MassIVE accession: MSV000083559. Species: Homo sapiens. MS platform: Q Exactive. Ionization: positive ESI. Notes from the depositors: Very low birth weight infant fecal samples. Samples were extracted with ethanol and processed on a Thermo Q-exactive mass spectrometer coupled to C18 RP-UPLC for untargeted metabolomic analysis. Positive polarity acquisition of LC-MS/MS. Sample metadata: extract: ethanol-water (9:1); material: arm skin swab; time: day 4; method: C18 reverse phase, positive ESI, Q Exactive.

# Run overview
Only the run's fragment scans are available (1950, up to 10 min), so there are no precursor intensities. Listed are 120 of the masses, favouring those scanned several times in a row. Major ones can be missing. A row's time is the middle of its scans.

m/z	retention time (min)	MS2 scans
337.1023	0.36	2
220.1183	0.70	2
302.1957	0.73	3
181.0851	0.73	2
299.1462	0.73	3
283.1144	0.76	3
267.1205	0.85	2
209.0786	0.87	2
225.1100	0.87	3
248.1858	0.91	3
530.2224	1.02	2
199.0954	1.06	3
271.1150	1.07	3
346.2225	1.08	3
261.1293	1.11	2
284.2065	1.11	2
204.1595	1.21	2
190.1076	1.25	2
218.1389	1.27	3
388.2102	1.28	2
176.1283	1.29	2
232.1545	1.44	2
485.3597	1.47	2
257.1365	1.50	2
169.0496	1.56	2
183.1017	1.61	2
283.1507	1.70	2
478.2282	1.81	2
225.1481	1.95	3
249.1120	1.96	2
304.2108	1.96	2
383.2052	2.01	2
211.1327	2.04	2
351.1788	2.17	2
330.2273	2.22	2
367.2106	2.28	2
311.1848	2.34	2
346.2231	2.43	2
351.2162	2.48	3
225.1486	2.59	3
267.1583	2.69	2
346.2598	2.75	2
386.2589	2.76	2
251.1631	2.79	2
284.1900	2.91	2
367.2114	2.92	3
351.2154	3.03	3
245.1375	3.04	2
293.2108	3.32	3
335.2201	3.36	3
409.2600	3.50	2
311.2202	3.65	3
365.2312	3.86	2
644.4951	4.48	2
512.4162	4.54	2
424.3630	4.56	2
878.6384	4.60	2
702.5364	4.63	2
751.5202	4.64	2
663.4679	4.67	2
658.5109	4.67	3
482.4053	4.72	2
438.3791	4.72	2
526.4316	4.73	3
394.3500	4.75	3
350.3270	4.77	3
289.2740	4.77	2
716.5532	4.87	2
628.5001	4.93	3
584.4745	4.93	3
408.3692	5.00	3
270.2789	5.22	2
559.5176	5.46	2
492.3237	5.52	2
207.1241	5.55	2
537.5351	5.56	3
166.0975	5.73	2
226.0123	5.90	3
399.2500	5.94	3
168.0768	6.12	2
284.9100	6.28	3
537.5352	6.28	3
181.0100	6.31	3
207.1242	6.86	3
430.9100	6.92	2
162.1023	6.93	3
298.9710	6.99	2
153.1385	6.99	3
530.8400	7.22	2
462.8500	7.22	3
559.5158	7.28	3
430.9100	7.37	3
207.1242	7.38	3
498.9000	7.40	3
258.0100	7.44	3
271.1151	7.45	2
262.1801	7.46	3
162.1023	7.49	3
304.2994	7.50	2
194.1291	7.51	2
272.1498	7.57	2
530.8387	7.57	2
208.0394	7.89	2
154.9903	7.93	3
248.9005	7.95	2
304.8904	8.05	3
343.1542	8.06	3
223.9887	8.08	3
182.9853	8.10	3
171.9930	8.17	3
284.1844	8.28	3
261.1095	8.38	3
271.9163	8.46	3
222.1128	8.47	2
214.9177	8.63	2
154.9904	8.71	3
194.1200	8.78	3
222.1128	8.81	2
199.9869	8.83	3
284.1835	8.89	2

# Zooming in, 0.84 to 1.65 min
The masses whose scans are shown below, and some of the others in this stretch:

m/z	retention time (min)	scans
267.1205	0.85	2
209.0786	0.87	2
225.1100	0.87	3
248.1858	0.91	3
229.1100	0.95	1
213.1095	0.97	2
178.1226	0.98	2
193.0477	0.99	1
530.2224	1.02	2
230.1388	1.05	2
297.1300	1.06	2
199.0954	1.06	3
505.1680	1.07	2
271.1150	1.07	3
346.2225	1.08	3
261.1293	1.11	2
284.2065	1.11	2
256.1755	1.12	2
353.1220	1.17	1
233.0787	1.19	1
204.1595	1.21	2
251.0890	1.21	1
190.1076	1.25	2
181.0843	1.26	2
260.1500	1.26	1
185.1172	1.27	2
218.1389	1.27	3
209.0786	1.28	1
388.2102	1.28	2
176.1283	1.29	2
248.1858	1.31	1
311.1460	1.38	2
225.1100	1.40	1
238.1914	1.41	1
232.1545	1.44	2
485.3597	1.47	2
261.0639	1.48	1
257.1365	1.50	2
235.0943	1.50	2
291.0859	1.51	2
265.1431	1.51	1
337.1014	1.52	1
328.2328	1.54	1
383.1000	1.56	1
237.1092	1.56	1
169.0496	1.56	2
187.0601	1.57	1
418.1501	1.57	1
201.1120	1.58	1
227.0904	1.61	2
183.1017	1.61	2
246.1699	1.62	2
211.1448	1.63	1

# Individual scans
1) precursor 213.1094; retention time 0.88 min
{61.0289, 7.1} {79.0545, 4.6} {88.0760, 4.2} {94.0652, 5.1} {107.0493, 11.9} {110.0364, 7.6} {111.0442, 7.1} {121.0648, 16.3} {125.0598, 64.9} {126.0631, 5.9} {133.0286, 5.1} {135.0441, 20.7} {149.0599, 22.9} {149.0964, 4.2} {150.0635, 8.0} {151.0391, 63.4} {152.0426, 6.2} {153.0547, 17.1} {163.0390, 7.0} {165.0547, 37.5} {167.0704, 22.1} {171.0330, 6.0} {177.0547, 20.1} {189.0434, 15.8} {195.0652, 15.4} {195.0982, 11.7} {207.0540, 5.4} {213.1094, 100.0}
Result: Ion formula probably C9H18NaO4+. The call may need more than this one scan. Much of the strong signal is not assigned to this ion.

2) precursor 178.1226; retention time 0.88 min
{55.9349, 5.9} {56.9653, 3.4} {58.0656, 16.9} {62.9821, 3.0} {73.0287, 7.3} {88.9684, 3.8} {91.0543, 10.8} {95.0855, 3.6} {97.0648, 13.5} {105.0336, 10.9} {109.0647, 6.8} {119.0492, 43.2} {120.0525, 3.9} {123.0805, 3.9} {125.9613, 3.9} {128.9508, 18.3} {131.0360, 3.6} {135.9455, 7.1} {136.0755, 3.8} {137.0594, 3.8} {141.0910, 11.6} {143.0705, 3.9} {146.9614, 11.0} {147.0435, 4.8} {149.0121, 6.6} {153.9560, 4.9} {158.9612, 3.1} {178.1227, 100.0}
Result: Tentatively trimethyl(phenacyl)azanium, C[N+](C)(C)CC(=O)c1ccccc1 or a related isomer (C11H16NO, [M]+).
Possible structures for C11H16NO [M]+ (probability):
trimethyl(phenacyl)azanium, C[N+](C)(C)CC(=O)c1ccccc1: 0.49
none of these: 0.51
Fragment ions:
m/z 58.0656 C3H8N+
m/z 91.0543 C7H7+ (C4H9NO lost)
m/z 95.0855 C7H11+ (C4H5NO lost)
m/z 97.0648 C6H9O+ (C5H7N lost)
m/z 105.0336 C7H5O+ (C4H11N lost)
m/z 109.0647 C7H9O+ (C4H7N lost)
m/z 119.0492 C8H7O+ (C3H9N lost)
m/z 123.0805 C8H11O+ (C3H5N lost)
m/z 136.0755 C8H10NO+ (C3H6 lost)
m/z 178.1227 C11H16NO+ (precursor)

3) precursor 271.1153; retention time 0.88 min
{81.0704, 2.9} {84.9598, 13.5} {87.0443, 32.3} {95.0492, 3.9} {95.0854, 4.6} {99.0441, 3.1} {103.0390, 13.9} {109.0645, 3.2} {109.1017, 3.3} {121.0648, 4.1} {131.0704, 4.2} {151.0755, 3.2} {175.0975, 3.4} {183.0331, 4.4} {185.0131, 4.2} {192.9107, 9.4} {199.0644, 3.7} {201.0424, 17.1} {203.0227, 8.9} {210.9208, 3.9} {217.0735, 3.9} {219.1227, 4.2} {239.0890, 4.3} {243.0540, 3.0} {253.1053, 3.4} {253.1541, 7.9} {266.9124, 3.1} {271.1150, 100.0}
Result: Ion formula probably C11H20NaO6+.
Fragment ions:
m/z 81.0704 C6H9+
m/z 87.0443 C4H7O2+
m/z 95.0492 C6H7O+
m/z 95.0854 C7H11+
m/z 99.0441 C5H7O2+
m/z 103.0390 C4H7O3+
m/z 109.0645 C7H9O+
m/z 109.1017 C8H13+
m/z 121.0648 C8H9O+
m/z 131.0704 C6H11O3+
m/z 151.0755 C9H11O2+
m/z 175.0975 C8H15O4+ (C3H5NaO2 lost)
m/z 219.1227 C10H19O5+ (CHNaO lost)
m/z 239.0890 C10H16NaO5+ (CH4O lost)
m/z 253.1053 C11H18NaO5+ (H2O lost)
m/z 271.1150 C11H20NaO6+ (precursor)

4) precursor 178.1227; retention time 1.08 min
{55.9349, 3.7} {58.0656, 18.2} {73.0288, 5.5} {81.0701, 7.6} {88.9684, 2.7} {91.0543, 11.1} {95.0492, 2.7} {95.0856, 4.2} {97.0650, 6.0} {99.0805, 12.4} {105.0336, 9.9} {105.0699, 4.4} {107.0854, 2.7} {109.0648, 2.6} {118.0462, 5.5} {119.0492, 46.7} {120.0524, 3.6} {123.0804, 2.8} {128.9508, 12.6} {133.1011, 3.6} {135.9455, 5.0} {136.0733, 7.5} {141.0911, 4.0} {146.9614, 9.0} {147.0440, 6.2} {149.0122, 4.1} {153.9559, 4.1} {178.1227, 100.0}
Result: Tentatively trimethyl(phenacyl)azanium, C[N+](C)(C)CC(=O)c1ccccc1 or a related isomer (C11H16NO, [M]+).
Possible structures for C11H16NO [M]+ (probability):
trimethyl(phenacyl)azanium, C[N+](C)(C)CC(=O)c1ccccc1: 0.50
none of these: 0.50
Fragment ions:
m/z 58.0656 C3H8N+
m/z 81.0701 C6H9+ (C5H7NO lost)
m/z 91.0543 C7H7+ (C4H9NO lost)
m/z 95.0492 C6H7O+ (C5H9N lost)
m/z 95.0856 C7H11+ (C4H5NO lost)
m/z 97.0650 C6H9O+ (C5H7N lost)
m/z 99.0805 C6H11O+ (C5H5N lost)
m/z 105.0336 C7H5O+ (C4H11N lost)
m/z 105.0699 C8H9+ (C3H7NO lost)
m/z 107.0854 C8H11+ (C3H5NO lost)
m/z 109.0648 C7H9O+ (C4H7N lost)
m/z 119.0492 C8H7O+ (C3H9N lost)
m/z 123.0804 C8H11O+ (C3H5N lost)
m/z 133.1011 C10H13+ (CH3NO lost)
m/z 178.1227 C11H16NO+ (precursor)

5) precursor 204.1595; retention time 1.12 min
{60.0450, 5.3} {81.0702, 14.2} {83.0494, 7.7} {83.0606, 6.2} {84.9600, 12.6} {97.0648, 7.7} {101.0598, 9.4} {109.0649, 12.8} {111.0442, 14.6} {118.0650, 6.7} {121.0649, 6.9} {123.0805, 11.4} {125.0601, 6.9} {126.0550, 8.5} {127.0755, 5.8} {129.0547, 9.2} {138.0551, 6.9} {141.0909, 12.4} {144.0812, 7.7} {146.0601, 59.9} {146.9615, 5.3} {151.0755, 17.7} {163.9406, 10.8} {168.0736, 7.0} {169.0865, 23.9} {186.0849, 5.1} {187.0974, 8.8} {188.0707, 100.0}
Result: Ion formula probably C10H22NO3+. This scan alone may not settle the call. Much of the strong signal is not assigned to this ion.

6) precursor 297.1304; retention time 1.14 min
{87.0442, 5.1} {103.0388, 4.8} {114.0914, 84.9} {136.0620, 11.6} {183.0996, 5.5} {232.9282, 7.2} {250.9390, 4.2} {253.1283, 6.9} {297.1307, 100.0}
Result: Ion formula probably C13H22NaO6+. This ion alone may not settle the call.

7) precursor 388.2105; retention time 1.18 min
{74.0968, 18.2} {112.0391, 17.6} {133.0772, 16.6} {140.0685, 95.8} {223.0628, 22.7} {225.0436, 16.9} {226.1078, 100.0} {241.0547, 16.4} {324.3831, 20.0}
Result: Ion formula probably C22H30NO5+. This scan alone may not settle the call. Much of the strong signal is not assigned to this ion.

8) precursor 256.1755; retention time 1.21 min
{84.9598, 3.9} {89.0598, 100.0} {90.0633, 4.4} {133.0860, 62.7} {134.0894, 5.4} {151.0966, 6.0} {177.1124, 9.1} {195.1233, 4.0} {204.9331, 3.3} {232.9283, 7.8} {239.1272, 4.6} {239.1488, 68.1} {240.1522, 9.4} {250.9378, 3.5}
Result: [M+NH4]+ of C10H22O6, probably pentaethylene glycol, OCCOCCOCCOCCOCCO.
Possible structures for C10H22O6 [M+NH4]+ (probability):
pentaethylene glycol, OCCOCCOCCOCCOCCO: 0.89
none of these: 0.11
Fragment ions:
m/z 89.0598 C4H9O2+ (*CCOCCO)
m/z 133.0860 C6H13O3+ (*CCOCCOCCO)
m/z 151.0966 C6H15O4+ (*OCCOCCOCCO)
m/z 177.1124 C8H17O4+ (*CCOCCOCCOCCO)
m/z 239.1488 C10H23O6+ (NH3 lost)

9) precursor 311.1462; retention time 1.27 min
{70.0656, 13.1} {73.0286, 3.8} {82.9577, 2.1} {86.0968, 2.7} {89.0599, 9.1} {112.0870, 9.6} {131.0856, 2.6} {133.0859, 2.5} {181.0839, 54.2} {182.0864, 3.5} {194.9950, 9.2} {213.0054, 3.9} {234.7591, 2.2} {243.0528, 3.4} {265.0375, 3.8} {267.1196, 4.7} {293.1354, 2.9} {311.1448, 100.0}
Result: Fragments with one fitting formula: 89.0599 C4H9O2+, 86.0968 C5H12N+, 73.0286 C3H5O2+, 70.0656 C4H8N+. Often a marker: 89.0599 (polyethylene glycol unit), 70.0656 (proline immonium); isomers are possible. Formula: undetermined. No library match.

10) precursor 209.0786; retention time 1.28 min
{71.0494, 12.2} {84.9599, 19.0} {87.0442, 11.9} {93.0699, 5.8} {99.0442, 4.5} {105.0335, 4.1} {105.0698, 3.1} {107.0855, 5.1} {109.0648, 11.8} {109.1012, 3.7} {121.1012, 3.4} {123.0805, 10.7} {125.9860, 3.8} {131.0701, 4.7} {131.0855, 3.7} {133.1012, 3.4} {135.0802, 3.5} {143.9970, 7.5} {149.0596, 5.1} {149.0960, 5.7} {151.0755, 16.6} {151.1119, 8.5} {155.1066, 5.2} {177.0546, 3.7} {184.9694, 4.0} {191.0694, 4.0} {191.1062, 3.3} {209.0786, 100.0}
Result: Likely formula C9H14O4 ([M+Na]+, ion C9H14NaO4+). This ion alone may not settle the call.
Fragment ions:
m/z 71.0494 C4H7O+
m/z 87.0442 C4H7O2+
m/z 93.0699 C7H9+
m/z 99.0442 C5H7O2+
m/z 105.0335 C7H5O+
m/z 105.0698 C8H9+
m/z 107.0855 C8H11+
m/z 109.0648 C7H9O+
m/z 123.0805 C8H11O+ (CH3NaO3 lost)
m/z 131.0701 C6H11O3+ (C3H3NaO lost)
m/z 135.0802 C9H11O+
m/z 149.0596 C9H9O2+
m/z 151.0755 C9H11O2+
m/z 209.0786 C9H14NaO4+ (precursor)

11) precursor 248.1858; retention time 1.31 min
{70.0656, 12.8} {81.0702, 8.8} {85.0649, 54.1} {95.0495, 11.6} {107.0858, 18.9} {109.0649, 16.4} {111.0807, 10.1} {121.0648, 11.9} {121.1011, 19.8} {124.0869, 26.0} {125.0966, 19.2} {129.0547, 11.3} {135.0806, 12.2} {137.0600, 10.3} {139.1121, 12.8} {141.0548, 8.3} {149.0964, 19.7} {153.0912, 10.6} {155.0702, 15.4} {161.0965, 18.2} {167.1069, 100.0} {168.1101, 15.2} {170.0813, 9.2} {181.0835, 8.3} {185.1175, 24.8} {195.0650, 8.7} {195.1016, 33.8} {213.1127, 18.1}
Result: Likely formula C12H22O4 ([M+NH4]+, ion C12H26NO4+).
Fragment ions:
m/z 81.0702 C6H9+
m/z 85.0649 C5H9O+
m/z 95.0495 C6H7O+
m/z 107.0858 C8H11+
m/z 109.0649 C7H9O+
m/z 111.0807 C7H11O+
m/z 121.0648 C8H9O+
m/z 121.1011 C9H13+
m/z 125.0966 C8H13O+
m/z 129.0547 C6H9O3+
m/z 135.0806 C9H11O+
m/z 139.1121 C9H15O+
m/z 149.0964 C10H13O+
m/z 153.0912 C9H13O2+
m/z 167.1069 C10H15O2+
m/z 185.1175 C10H17O3+

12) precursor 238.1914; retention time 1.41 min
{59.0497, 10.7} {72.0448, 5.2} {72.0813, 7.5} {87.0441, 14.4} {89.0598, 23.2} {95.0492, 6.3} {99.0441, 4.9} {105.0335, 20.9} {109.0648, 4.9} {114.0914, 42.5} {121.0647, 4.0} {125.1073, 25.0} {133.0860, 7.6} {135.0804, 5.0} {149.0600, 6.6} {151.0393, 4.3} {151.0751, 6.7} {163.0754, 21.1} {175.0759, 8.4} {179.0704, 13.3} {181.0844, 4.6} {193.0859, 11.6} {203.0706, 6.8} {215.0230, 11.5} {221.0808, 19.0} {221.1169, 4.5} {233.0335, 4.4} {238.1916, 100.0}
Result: Fragments with one fitting formula: 125.1073 C7H13N2+, 72.0813 C4H10N+, 72.0448 C3H6NO+, 59.0497 C3H7O+. Formula: undetermined. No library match.

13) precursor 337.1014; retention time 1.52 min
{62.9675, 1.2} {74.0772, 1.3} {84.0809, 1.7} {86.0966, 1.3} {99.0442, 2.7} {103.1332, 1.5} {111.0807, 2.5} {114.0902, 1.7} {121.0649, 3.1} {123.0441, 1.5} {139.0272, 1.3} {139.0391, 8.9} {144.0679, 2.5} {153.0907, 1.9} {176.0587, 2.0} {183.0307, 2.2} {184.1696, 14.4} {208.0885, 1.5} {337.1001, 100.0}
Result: Fragments with one fitting formula: 111.0807 C7H11O+, 86.0966 C5H12N+, 84.0809 C5H10N+. Formula: undetermined. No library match.

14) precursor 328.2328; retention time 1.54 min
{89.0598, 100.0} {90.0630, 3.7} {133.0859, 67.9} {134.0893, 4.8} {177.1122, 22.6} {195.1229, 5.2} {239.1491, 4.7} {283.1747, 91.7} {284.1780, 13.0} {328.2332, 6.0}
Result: Tentatively CCOCCOCCOCCOCCOCCOCCO (C14H30O7, [M+NH4]+).
Possible structures for C14H30O7 [M+NH4]+ (probability):
CCOCCOCCOCCOCCOCCOCCO: 0.63
none of these: 0.37
Fragment ions:
m/z 89.0598 C4H9O2+
m/z 133.0859 C6H13O3+
m/z 177.1122 C8H17O4+
m/z 195.1229 C8H19O5+
m/z 239.1491 C10H23O6+ (C4H11NO lost)
m/z 283.1747 C12H27O7+ (C2H7N lost)
m/z 328.2332 C14H34NO7+ (precursor)

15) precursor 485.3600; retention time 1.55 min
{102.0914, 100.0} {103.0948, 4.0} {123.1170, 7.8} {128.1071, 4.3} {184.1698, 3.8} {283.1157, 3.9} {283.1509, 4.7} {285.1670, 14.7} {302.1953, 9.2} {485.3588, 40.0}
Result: [M+H]+ of C26H48N2O6, probably CC1(C)CC(OC(=O)CCC(=O)OC2CC(C)(C)N(CCO)C(C)(C)C2)CC(C)(C)N1CCO.
Possible structures for C26H48N2O6 [M+H]+ (probability):
CC1(C)CC(OC(=O)CCC(=O)OC2CC(C)(C)N(CCO)C(C)(C)C2)CC(C)(C)N1CCO: 0.70
CCON1C(C)(C)CC(OC(=O)CCC(=O)OC2CC(C)(C)N(OCC)C(C)(C)C2)CC1(C)C: 0.04
none of these: 0.26
Fragment ions:
m/z 102.0914 C5H12NO+
m/z 123.1170 C9H15+
m/z 128.1071 C7H14NO+
m/z 302.1953 C15H28NO5+ (*OC(=O)CCC(=O)OC1CC(C)(C)N(CCO)C(C)(C)C1)
m/z 485.3588 C26H49N2O6+ (precursor)

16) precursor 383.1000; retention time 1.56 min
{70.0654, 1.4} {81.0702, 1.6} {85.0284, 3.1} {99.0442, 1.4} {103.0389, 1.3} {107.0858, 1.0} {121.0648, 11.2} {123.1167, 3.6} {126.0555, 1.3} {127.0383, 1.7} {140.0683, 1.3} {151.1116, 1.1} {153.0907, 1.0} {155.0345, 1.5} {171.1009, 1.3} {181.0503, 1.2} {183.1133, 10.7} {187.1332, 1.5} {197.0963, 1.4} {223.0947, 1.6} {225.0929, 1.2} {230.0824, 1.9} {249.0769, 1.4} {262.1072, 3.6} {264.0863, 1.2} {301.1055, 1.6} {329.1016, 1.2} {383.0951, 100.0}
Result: Fragments with one fitting formula: 155.0345 C7H7O4+, 126.0555 C6H8NO2+, 123.1167 C9H15+, 107.0858 C8H11+, 103.0389 C4H7O3+, 99.0442 C5H7O2+, 85.0284 C4H5O2+, 81.0702 C6H9+, 70.0654 C4H8N+. Formula: undetermined. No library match.

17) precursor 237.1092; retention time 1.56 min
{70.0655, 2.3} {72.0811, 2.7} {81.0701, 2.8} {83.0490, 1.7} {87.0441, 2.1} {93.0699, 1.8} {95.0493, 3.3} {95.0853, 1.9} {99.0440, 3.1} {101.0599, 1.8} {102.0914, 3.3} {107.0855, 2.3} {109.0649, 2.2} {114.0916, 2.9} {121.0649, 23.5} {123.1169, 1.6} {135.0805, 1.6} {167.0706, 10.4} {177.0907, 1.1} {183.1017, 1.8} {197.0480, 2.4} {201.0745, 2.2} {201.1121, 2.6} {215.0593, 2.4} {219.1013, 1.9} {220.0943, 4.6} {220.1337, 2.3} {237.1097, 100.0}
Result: Likely formula C11H18O4 ([M+Na]+, ion C11H18NaO4+). This scan alone may not settle the call.
Fragment ions:
m/z 81.0701 C6H9+
m/z 83.0490 C5H7O+
m/z 87.0441 C4H7O2+
m/z 93.0699 C7H9+
m/z 95.0493 C6H7O+
m/z 95.0853 C7H11+
m/z 99.0440 C5H7O2+
m/z 101.0599 C5H9O2+
m/z 107.0855 C8H11+
m/z 109.0649 C7H9O+
m/z 121.0649 C8H9O+
m/z 123.1169 C9H15+
m/z 135.0805 C9H11O+
m/z 167.0706 C9H11O3+
m/z 177.0907 C11H13O2+
m/z 183.1017 C10H15O3+ (CH3NaO lost)
m/z 201.1121 C10H17O4+ (CHNa lost)
m/z 237.1097 C11H18NaO4+ (precursor)

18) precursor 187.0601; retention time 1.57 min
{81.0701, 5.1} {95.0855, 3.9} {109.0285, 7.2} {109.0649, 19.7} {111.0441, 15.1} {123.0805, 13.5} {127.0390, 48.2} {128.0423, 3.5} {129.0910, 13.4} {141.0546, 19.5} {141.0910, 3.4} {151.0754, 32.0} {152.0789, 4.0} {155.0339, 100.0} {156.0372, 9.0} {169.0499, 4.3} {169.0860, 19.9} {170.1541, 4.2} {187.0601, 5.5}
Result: Likely formula C8H10O5 ([M+H]+, ion C8H11O5+).
Fragment ions:
m/z 81.0701 C6H9+
m/z 109.0285 C6H5O2+ (C2H6O3 lost)
m/z 109.0649 C7H9O+ (CH2O4 lost)
m/z 111.0441 C6H7O2+ (C2H4O3 lost)
m/z 127.0390 C6H7O3+ (C2H4O2 lost)
m/z 141.0546 C7H9O3+ (CH2O2 lost)
m/z 155.0339 C7H7O4+ (CH4O lost)
m/z 169.0499 C8H9O4+ (H2O lost)
m/z 187.0601 C8H11O5+ (precursor)

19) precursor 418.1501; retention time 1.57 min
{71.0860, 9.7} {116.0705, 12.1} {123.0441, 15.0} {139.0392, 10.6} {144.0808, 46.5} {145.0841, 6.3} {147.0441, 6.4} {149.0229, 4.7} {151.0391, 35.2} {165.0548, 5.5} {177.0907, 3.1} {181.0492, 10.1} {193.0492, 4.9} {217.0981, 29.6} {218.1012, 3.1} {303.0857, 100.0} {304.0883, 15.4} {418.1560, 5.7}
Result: Likely formula C21H23NO8 ([M+H]+, ion C21H24NO8+).
Possible structures for C21H23NO8 [M+H]+ (probability):
O=C(O)C1CCCN1Cc1c(O)cc(O)c2c1OC(c1ccc(O)c(O)c1)C(O)C2 (in silico): 0.16
none of these: 0.84
Fragment ions:
m/z 71.0860 C5H11+
m/z 116.0705 C5H10NO2+
m/z 123.0441 C7H7O2+
m/z 139.0392 C7H7O3+
m/z 144.0808 C10H10N+
m/z 147.0441 C9H7O2+
m/z 149.0229 C8H5O3+
m/z 151.0391 C8H7O3+
m/z 165.0548 C9H9O3+
m/z 181.0492 C9H9O4+
m/z 193.0492 C10H9O4+
m/z 303.0857 C16H15O6+

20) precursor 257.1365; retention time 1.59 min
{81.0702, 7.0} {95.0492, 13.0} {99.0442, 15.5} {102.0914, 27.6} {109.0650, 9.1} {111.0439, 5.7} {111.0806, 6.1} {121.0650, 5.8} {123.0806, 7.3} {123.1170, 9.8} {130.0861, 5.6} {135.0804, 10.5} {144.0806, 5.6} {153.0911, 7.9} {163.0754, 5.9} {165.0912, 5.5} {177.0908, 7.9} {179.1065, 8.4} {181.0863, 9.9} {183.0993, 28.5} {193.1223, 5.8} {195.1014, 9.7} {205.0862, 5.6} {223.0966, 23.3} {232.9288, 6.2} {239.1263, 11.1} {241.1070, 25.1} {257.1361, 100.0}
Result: Likely formula C11H22O5 ([M+Na]+, ion C11H22NaO5+). This scan alone may not settle the call.
Fragment ions:
m/z 81.0702 C6H9+
m/z 95.0492 C6H7O+
m/z 99.0442 C5H7O2+
m/z 109.0650 C7H9O+
m/z 111.0439 C6H7O2+
m/z 111.0806 C7H11O+
m/z 121.0650 C8H9O+
m/z 123.0806 C8H11O+
m/z 123.1170 C9H15+
m/z 135.0804 C9H11O+
m/z 153.0911 C9H13O2+
m/z 165.0912 C10H13O2+
m/z 179.1065 C11H15O2+
m/z 183.0993 C8H16NaO3+ (C3H6O2 lost)
m/z 239.1263 C11H20NaO4+ (H2O lost)
m/z 257.1361 C11H22NaO5+ (precursor)

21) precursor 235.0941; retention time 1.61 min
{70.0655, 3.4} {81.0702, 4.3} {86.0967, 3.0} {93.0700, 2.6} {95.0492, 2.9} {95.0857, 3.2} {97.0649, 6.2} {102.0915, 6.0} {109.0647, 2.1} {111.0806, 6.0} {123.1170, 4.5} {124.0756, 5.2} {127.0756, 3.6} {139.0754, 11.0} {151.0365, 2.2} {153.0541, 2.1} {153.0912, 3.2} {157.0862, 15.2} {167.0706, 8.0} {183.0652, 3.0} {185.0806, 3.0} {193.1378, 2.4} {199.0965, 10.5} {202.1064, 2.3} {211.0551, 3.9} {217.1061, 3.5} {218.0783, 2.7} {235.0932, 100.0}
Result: Fragments with one fitting formula: 157.0862 C8H13O3+, 127.0756 C7H11O2+, 123.1170 C9H15+, 111.0806 C7H11O+, 102.0915 C5H12NO+, 95.0857 C7H11+, 93.0700 C7H9+, 86.0967 C5H12N+, 81.0702 C6H9+, 70.0655 C4H8N+. Often a marker: 86.0967 (leucine or isoleucine immonium), 70.0655 (proline immonium); isomers are possible. Formula: undetermined. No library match.

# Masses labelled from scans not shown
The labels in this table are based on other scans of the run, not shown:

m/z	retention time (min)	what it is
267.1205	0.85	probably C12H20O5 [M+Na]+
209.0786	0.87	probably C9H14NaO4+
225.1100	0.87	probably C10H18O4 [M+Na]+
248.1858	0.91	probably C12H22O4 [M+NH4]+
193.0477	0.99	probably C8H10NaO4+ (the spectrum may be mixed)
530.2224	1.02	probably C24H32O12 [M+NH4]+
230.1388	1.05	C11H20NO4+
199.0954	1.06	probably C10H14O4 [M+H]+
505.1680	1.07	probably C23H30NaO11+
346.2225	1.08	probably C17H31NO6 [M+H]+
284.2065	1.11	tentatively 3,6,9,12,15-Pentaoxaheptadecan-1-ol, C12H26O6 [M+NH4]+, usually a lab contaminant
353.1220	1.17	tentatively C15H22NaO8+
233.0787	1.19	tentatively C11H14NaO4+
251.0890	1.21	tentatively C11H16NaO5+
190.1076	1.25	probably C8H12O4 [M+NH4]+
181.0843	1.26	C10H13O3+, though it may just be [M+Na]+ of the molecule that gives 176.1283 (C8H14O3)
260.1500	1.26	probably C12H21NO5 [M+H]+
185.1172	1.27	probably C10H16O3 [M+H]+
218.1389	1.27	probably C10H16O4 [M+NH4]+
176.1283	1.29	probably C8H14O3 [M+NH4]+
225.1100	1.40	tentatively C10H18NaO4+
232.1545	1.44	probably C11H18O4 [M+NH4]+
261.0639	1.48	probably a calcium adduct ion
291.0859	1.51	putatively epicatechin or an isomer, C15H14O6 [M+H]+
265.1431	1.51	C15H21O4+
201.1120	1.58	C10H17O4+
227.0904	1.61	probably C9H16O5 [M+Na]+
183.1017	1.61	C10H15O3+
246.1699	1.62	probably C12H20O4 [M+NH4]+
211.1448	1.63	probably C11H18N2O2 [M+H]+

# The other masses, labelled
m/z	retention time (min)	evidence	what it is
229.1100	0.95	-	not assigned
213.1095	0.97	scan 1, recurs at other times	tentatively C9H18NaO4+ (the spectrum may be mixed) (perhaps background, or a peak's tail)
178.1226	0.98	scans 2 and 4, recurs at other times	tentatively trimethyl(phenacyl)azanium or an isomer, C11H16NO [M]+ (perhaps background, or a peak's tail)
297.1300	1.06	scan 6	tentatively C13H22NaO6+
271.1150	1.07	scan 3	tentatively C11H20NaO6+
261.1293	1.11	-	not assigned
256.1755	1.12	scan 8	likely pentaethylene glycol, C10H22O6 [M+NH4]+, usually a lab contaminant
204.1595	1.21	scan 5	tentatively C10H22NO3+ (the spectrum may be mixed)
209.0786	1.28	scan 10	probably C9H14O4 [M+Na]+
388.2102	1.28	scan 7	tentatively C22H30NO5+ (the spectrum may be mixed)
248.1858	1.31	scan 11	probably C12H22O4 [M+NH4]+
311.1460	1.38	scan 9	not assigned
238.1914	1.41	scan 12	not assigned
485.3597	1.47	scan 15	likely CC1(C)CC(OC(=O)CCC(=O)OC2CC(C)(C)N(CCO)C(C)(C)C2)CC(C)(C)N1CCO, C26H48N2O6 [M+H]+, usually a lab contaminant
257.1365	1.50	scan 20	probably C11H22O5 [M+Na]+
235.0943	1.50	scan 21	not assigned
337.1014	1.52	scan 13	not assigned
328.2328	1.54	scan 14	tentatively CCOCCOCCOCCOCCOCCOCCO, C14H30O7 [M+NH4]+, usually a lab contaminant
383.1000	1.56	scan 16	not assigned
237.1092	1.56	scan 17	probably C11H18O4 [M+Na]+
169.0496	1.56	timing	probably [M+H-H2O]+ of the molecule that gives 187.0601 (C8H10O5)
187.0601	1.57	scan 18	probably C8H10O5 [M+H]+
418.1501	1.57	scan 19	probably C21H23NO8 [M+H]+

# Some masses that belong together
- At 1.57 min, 2 masses probably come from one molecule, C8H10O5: 187.0601 [M+H]+ and 169.0496 [M+H-H2O]+.